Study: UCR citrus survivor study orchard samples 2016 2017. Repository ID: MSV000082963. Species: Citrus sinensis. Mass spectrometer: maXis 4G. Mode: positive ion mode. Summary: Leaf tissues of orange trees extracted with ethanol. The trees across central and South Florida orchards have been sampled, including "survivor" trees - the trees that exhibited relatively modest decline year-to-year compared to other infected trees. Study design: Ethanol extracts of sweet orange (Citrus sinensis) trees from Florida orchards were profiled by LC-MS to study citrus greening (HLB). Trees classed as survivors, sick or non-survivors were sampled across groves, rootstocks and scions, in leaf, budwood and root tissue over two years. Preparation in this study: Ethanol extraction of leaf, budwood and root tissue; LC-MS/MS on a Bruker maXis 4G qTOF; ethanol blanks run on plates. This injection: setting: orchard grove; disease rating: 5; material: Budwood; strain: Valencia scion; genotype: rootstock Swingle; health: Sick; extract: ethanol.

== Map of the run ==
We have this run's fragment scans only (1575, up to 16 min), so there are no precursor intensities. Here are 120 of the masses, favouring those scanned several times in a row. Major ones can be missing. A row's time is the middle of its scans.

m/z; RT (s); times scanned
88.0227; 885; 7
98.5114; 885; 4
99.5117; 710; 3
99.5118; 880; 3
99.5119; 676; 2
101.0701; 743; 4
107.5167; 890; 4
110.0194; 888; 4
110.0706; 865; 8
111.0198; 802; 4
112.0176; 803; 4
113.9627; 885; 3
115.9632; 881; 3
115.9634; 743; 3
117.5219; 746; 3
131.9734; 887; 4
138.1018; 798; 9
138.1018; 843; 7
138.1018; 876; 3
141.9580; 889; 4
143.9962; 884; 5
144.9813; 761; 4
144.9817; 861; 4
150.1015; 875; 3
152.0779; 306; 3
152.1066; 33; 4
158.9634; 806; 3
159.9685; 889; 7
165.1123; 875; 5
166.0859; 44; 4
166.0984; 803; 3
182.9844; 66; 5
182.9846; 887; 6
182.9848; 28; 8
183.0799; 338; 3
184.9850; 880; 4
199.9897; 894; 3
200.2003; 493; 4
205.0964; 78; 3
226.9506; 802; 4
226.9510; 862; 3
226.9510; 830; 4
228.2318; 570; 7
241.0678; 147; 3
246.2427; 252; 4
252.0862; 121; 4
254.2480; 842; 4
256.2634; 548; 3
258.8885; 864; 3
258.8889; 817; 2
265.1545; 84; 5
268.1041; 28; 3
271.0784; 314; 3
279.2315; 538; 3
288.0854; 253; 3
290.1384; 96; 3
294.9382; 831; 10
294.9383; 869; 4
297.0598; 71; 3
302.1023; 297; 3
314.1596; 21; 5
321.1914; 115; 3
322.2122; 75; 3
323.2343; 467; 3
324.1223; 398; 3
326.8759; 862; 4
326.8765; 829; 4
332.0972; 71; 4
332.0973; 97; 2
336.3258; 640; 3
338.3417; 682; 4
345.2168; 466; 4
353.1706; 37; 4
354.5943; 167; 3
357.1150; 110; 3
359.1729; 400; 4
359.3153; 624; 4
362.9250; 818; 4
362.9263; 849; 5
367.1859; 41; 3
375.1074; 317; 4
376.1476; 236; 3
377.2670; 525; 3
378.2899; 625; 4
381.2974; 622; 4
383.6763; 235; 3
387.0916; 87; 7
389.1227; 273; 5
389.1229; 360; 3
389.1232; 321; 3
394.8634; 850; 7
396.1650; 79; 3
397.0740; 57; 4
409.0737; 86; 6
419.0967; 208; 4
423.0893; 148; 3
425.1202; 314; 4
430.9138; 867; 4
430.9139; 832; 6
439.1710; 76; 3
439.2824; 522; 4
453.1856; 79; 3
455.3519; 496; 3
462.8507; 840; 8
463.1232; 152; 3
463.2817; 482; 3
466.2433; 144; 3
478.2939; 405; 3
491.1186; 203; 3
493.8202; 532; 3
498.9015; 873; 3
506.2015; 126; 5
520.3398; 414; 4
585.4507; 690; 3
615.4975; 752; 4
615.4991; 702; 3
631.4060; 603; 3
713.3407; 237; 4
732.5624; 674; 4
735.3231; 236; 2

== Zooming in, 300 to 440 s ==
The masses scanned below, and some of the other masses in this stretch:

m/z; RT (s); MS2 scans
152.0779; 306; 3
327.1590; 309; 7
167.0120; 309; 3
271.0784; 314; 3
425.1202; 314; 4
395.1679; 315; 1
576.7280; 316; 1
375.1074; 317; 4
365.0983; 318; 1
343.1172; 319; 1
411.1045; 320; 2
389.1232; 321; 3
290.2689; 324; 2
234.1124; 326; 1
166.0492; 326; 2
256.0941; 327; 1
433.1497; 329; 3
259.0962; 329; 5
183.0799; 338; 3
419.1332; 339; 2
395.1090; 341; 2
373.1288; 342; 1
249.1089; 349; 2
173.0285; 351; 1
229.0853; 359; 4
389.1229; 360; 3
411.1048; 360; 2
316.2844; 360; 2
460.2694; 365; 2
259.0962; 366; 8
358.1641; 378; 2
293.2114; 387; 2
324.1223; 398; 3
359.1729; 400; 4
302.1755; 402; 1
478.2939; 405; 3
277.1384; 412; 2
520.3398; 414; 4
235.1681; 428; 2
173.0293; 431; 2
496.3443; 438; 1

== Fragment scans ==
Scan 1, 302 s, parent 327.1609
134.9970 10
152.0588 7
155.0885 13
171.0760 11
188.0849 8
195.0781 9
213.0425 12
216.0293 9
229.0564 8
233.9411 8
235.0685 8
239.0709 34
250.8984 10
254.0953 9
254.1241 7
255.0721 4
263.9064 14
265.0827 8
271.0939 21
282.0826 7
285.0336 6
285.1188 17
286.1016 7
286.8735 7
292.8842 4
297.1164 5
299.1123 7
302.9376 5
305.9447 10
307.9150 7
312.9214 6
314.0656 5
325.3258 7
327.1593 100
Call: The ion is C20H23O4+. This scan alone may not settle the call.

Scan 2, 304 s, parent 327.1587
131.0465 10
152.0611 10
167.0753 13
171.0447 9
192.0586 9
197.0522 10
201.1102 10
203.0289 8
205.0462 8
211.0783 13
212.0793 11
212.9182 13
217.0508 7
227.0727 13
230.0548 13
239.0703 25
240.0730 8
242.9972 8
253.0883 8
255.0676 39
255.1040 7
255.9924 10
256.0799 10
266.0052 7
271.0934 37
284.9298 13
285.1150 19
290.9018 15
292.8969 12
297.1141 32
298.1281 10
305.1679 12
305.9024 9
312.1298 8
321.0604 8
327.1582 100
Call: Ion C20H23O4+, likely [M+H]+ of C20H22O4; structure open.

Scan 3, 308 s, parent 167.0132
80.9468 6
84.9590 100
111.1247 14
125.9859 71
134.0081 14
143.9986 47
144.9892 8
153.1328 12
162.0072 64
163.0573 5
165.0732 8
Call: Reads as calcium adduct ion (CaC5H7N2O2+). This scan alone may not settle the call.

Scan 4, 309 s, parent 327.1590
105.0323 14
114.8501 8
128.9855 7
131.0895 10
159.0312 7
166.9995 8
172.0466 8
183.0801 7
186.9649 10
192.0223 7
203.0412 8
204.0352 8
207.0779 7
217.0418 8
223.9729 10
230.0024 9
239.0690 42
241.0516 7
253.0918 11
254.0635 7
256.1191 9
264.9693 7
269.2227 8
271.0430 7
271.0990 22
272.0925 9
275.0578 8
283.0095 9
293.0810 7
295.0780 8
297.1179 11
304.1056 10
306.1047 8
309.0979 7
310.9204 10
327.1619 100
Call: The ion is C20H23O4+.

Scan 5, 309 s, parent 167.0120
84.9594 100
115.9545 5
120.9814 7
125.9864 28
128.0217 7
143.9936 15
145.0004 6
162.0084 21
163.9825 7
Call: Reads as inorganic or metal-containing ion.

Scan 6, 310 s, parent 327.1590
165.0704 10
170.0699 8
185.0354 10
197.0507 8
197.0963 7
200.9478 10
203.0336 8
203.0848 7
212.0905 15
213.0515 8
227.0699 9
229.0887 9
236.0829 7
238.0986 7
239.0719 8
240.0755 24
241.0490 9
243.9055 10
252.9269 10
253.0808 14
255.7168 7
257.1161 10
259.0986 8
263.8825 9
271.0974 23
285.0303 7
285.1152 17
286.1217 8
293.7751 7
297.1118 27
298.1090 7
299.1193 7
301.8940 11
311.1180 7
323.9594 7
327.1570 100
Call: Ion C20H23O4+, likely [M+H]+ of C20H22O4; structure open.

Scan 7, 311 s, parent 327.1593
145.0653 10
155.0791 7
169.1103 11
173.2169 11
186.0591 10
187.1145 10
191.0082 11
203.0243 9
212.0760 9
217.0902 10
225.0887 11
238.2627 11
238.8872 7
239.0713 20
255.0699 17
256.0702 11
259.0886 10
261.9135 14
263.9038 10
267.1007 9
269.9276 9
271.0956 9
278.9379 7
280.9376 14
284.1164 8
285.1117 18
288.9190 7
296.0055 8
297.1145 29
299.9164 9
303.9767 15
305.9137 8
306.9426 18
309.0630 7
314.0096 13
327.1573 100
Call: Best ion formula, uncertain: C20H23O4+.

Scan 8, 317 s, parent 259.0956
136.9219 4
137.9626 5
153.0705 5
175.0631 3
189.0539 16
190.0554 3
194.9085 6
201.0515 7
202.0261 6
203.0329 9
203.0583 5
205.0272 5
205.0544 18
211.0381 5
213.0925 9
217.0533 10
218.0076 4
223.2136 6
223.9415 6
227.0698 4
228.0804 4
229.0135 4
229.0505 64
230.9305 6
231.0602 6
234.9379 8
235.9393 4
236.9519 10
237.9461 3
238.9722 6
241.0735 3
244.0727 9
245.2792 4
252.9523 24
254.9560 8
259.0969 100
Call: The ion is C15H15O4+.
Peak assignments:
153.0705: C12H9+
189.0539: C11H9O3+ (loss of C4H6O)
203.0329: C11H7O4+ (loss of C4H8)
211.0381: C13H7O3+
213.0925: C14H13O2+ (loss of CH2O2)
227.0698: C14H11O3+ (loss of CH4O)
229.0505: C13H9O4+ (loss of C2H6)
259.0969: C15H15O4+ (precursor)
Chance of each structure for C15H14O4 [M+H]+:
0.10 5-Methoxyseselin, COc1cc2c(c3oc(=O)ccc13)C=CC(C)(C)O2
0.04 5-hydroxy-2,2,8-trimethylpyrano[2,3-f]chromen-10-one, Cc1cc(=O)c2c3c(c(O)cc2o1)C=CC(C)(C)O3
0.86 not listed

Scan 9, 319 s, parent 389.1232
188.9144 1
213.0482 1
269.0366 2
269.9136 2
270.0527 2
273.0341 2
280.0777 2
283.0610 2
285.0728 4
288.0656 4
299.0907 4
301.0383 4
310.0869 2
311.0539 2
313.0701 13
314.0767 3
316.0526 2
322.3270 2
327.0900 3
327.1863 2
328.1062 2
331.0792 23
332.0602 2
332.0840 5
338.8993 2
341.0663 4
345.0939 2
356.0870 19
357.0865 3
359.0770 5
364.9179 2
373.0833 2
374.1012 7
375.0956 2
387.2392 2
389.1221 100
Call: [M+H]+ of C20H20O8: Artemetin, COc1ccc(-c2oc3cc(OC)c(OC)c(O)c3c(=O)c2OC)cc1OC, or an isomer much like it. Likely class: Flavonoids.
Peak assignments:
283.0610: C16H11O5+
285.0728: C16H13O5+
299.0907: C17H15O5+ (loss of C3H6O3)
311.0539: C17H11O6+
313.0701: C17H13O6+ (loss of C3H8O2)
331.0792: C17H15O7+ (loss of C3H6O)
341.0663: C18H13O7+
345.0939: C18H17O7+ (loss of C2H4O)
359.0770: C18H15O8+ (loss of C2H6)
389.1221: C20H21O8+ (precursor)
Chance of each structure for C20H20O8 [M+H]+:
0.21 Artemetin, COc1ccc(-c2oc3cc(OC)c(OC)c(O)c3c(=O)c2OC)cc1OC
0.79 not listed

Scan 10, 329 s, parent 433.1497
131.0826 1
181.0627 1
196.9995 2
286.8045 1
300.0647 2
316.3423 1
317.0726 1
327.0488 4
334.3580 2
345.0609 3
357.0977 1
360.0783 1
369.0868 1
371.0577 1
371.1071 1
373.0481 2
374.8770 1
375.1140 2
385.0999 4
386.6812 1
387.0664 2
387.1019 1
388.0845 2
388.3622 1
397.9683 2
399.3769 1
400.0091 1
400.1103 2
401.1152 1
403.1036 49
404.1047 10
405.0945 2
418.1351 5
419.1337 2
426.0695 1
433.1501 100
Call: Ion C22H25O9+, likely [M+H]+ of C22H24O9; structure open.
Peak assignments:
345.0609: C17H13O8+ (loss of C5H12O)
403.1036: C20H19O9+ (loss of C2H6)
419.1337: C21H23O9+ (loss of CH2)
433.1501: C22H25O9+ (precursor)

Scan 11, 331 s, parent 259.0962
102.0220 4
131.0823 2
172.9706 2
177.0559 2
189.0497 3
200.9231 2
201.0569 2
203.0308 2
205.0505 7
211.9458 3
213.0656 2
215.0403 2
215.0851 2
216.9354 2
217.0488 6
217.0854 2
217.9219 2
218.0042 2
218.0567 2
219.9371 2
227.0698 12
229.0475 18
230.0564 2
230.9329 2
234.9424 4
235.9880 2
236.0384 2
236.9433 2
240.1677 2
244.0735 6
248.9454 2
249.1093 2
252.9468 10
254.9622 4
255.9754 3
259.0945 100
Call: The ion is C15H15O4+.
Peak assignments:
177.0559: C10H9O3+ (loss of C5H6O)
205.0505: C11H9O4+ (loss of C4H6)
217.0488: C12H9O4+ (loss of C3H6)
217.0854: C13H13O3+ (loss of C2H2O)
227.0698: C14H11O3+ (loss of CH4O)
229.0475: C13H9O4+ (loss of C2H6)
259.0945: C15H15O4+ (precursor)
Chance of each structure for C15H14O4 [M+H]+:
0.21 Xanthoxyletin, COc1c2c(cc3oc(=O)ccc13)OC(C)(C)C=C2
0.07 Alloxanthoxyletin, COc1cc2oc(=O)ccc2c2c1C=CC(C)(C)O2
0.06 Luvangetin, COc1c2c(cc3ccc(=O)oc13)C=CC(C)(C)O2
0.66 not listed

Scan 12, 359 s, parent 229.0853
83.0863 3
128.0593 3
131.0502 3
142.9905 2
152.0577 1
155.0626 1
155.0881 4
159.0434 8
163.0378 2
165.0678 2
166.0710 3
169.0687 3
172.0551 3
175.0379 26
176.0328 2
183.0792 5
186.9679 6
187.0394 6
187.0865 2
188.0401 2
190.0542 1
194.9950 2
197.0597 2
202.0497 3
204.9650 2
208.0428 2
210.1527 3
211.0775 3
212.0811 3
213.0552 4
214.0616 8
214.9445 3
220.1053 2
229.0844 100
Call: The ion is C14H13O3+.
Peak assignments:
131.0502: C9H7O+ (loss of C5H6O2)
159.0434: C10H7O2+ (loss of C4H6O)
163.0378: C9H7O3+ (loss of C5H6)
175.0379: C10H7O3+ (loss of C4H6)
183.0792: C13H11O+ (loss of CH2O2)
187.0394: C11H7O3+ (loss of C3H6)
197.0597: C13H9O2+ (loss of CH4O)
213.0552: C13H9O3+ (loss of CH4)
229.0844: C14H13O3+ (precursor)
Chance of each structure:
0.11 Seselin, CC1(C)C=Cc2c(ccc3ccc(=O)oc23)O1 as [M+H]+
0.04 Marmesin, CC(C)(O)C1Cc2cc3ccc(=O)oc3cc2O1 as [M+H-H2O]+
0.04 2,2-dimethylpyrano[2,3-b]chromen-5-one, CC1(C)C=Cc2c(oc3ccccc3c2=O)O1 as [M+H]+
0.81 not listed

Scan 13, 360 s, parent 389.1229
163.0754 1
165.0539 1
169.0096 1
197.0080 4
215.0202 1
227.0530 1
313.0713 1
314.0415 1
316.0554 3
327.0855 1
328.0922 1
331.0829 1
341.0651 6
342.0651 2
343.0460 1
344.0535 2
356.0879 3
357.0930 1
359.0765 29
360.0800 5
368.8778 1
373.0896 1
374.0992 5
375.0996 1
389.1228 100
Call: C20H20O8, seen as [M+H]+. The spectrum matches 5-Demethylnobiletin, COc1cc(-c2cc(=O)c3c(O)c(OC)c(OC)c(OC)c3o2)ccc1OC (MSI level 2). Belongs to Phenylpropanoids and polyketides > Flavonoids.
Peak assignments:
163.0754: C10H11O2+
165.0539: C9H9O3+
197.0080: C8H5O6+
215.0202: C8H7O7+
227.0530: C10H11O6+
313.0713: C17H13O6+ (loss of C3H8O2)
327.0855: C18H15O6+ (loss of C2H6O2)
331.0829: C17H15O7+ (loss of C3H6O)
341.0651: C18H13O7+
359.0765: C18H15O8+ (loss of C2H6)
373.0896: C19H17O8+ (loss of CH4)
389.1228: C20H21O8+ (precursor)

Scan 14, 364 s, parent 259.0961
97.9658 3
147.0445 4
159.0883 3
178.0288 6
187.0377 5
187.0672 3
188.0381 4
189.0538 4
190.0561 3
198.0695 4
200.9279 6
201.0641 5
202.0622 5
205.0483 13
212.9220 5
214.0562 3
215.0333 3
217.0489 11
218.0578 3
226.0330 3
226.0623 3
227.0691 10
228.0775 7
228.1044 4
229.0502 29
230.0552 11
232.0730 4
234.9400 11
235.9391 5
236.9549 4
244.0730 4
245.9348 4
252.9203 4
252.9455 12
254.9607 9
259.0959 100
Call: The ion is C15H15O4+.
Peak assignments:
147.0445: C9H7O2+
187.0377: C11H7O3+ (loss of C4H8O)
189.0538: C11H9O3+ (loss of C4H6O)
205.0483: C11H9O4+ (loss of C4H6)
215.0333: C12H7O4+ (loss of C3H8)
217.0489: C12H9O4+ (loss of C3H6)
227.0691: C14H11O3+ (loss of CH4O)
229.0502: C13H9O4+ (loss of C2H6)
259.0959: C15H15O4+ (precursor)

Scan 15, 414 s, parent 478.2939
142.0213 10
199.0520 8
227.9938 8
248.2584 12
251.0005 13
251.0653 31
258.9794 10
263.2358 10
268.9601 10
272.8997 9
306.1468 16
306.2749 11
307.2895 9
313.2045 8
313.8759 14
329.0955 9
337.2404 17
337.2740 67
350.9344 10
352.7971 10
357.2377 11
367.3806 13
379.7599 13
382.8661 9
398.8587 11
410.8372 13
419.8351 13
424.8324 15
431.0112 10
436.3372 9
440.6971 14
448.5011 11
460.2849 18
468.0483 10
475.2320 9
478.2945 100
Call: Fragments are those of a lysophosphatidylethanolamine. Mass fits LPE 18:2, C23H44NO7P, as [M+H]+. The chain is known only by its carbons and double bonds.
Peak assignments:
199.0520: C9H12O3P+
251.0653: C9H16O6P+
263.2358: C18H31O+
306.1468: C13H25NO5P+
337.2740: C21H37O3+
357.2377: C16H38O6P+
460.2849: C23H43NO6P+ (loss of H2O)
478.2945: C23H45NO7P+ (precursor)

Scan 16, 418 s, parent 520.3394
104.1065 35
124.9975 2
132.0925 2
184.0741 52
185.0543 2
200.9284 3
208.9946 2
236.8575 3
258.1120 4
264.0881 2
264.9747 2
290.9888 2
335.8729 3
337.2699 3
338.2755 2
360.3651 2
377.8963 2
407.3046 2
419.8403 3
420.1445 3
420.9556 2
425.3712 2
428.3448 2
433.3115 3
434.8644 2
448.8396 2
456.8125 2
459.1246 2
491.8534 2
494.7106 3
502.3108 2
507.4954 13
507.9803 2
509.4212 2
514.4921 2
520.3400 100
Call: Level 3: LPC 18:2 | C26H50NO7P | [M+H]+. The chain is known only by its carbons and double bonds.
Peak assignments:
104.1065: C5H14NO+
360.3651: C25H46N+
520.3400: C26H51NO7P+ (precursor)

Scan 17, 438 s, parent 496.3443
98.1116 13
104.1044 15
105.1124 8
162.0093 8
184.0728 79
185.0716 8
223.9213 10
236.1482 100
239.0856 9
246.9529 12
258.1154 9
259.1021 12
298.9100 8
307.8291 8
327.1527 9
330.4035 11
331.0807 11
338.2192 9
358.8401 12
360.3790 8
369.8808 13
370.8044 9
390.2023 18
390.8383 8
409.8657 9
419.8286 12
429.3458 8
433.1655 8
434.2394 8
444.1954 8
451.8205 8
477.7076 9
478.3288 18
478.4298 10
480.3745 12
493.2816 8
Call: The ion is C24H51NO7P+. This scan alone may not settle the call.

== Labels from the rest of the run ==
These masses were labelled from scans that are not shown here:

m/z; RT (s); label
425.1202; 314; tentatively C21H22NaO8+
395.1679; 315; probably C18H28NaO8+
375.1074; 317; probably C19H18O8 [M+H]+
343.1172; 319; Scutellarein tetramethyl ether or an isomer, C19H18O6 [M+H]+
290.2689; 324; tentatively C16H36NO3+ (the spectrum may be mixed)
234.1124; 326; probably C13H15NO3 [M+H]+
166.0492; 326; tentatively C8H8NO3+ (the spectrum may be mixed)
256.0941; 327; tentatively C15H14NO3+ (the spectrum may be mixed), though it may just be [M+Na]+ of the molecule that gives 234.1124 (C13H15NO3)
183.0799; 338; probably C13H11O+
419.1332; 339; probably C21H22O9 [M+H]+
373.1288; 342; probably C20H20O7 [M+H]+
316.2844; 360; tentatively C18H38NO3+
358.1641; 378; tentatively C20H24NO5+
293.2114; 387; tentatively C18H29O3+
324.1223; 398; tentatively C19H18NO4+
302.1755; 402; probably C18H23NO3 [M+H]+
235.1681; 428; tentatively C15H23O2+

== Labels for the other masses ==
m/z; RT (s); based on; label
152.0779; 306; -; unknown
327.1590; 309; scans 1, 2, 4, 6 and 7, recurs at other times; probably C20H22O4 [M+H]+ (perhaps background, or a peak's tail)
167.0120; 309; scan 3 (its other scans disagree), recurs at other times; probably a calcium adduct ion (perhaps background, or a peak's tail)
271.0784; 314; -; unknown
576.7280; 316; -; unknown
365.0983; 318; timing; probably [M+Na]+ of the molecule that gives 343.1172 (Scutellarein tetramethyl ether or an isomer)
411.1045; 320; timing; probably [M+Na]+ of the molecule that gives 389.1232 (Artemetin or an isomer)
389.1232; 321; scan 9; Artemetin or an isomer, C20H20O8 [M+H]+
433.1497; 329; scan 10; probably C22H24O9 [M+H]+
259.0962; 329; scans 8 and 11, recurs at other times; C15H15O4+ (perhaps background, or a peak's tail)
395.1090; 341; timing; probably [M+Na]+ of the molecule that gives 373.1288 (C20H20O7)
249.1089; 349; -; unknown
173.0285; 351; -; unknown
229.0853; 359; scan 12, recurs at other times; C14H13O3+ (perhaps background, or a peak's tail)
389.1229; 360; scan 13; putatively 5-Demethylnobiletin, C20H20O8 [M+H]+
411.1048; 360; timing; probably [M+Na]+ of the molecule that gives 389.1229 (putatively 5-Demethylnobiletin)
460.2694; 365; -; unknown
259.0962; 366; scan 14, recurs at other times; C15H15O4+ (perhaps background, or a peak's tail)
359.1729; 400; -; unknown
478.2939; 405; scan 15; LPE 18:2, C23H44NO7P [M+H]+
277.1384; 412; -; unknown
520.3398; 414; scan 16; LPC 18:2, C26H50NO7P [M+H]+
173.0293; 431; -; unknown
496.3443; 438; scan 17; probably C24H51NO7P+

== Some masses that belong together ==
- At 319 s, 2 masses probably come from one molecule, Scutellarein tetramethyl ether or an isomer (C19H18O6): 343.1172 [M+H]+ and 365.0983 [M+Na]+.
- At 321 s, 2 masses probably come from one molecule, Artemetin or an isomer (C20H20O8): 389.1232 [M+H]+ and 411.1045 [M+Na]+.
- At 342 s, 2 masses probably come from one molecule, C20H20O7: 373.1288 [M+H]+ and 395.1090 [M+Na]+.
- At 360 s, 2 masses probably come from one molecule, putatively 5-Demethylnobiletin (C20H20O8): 389.1229 [M+H]+ and 411.1048 [M+Na]+.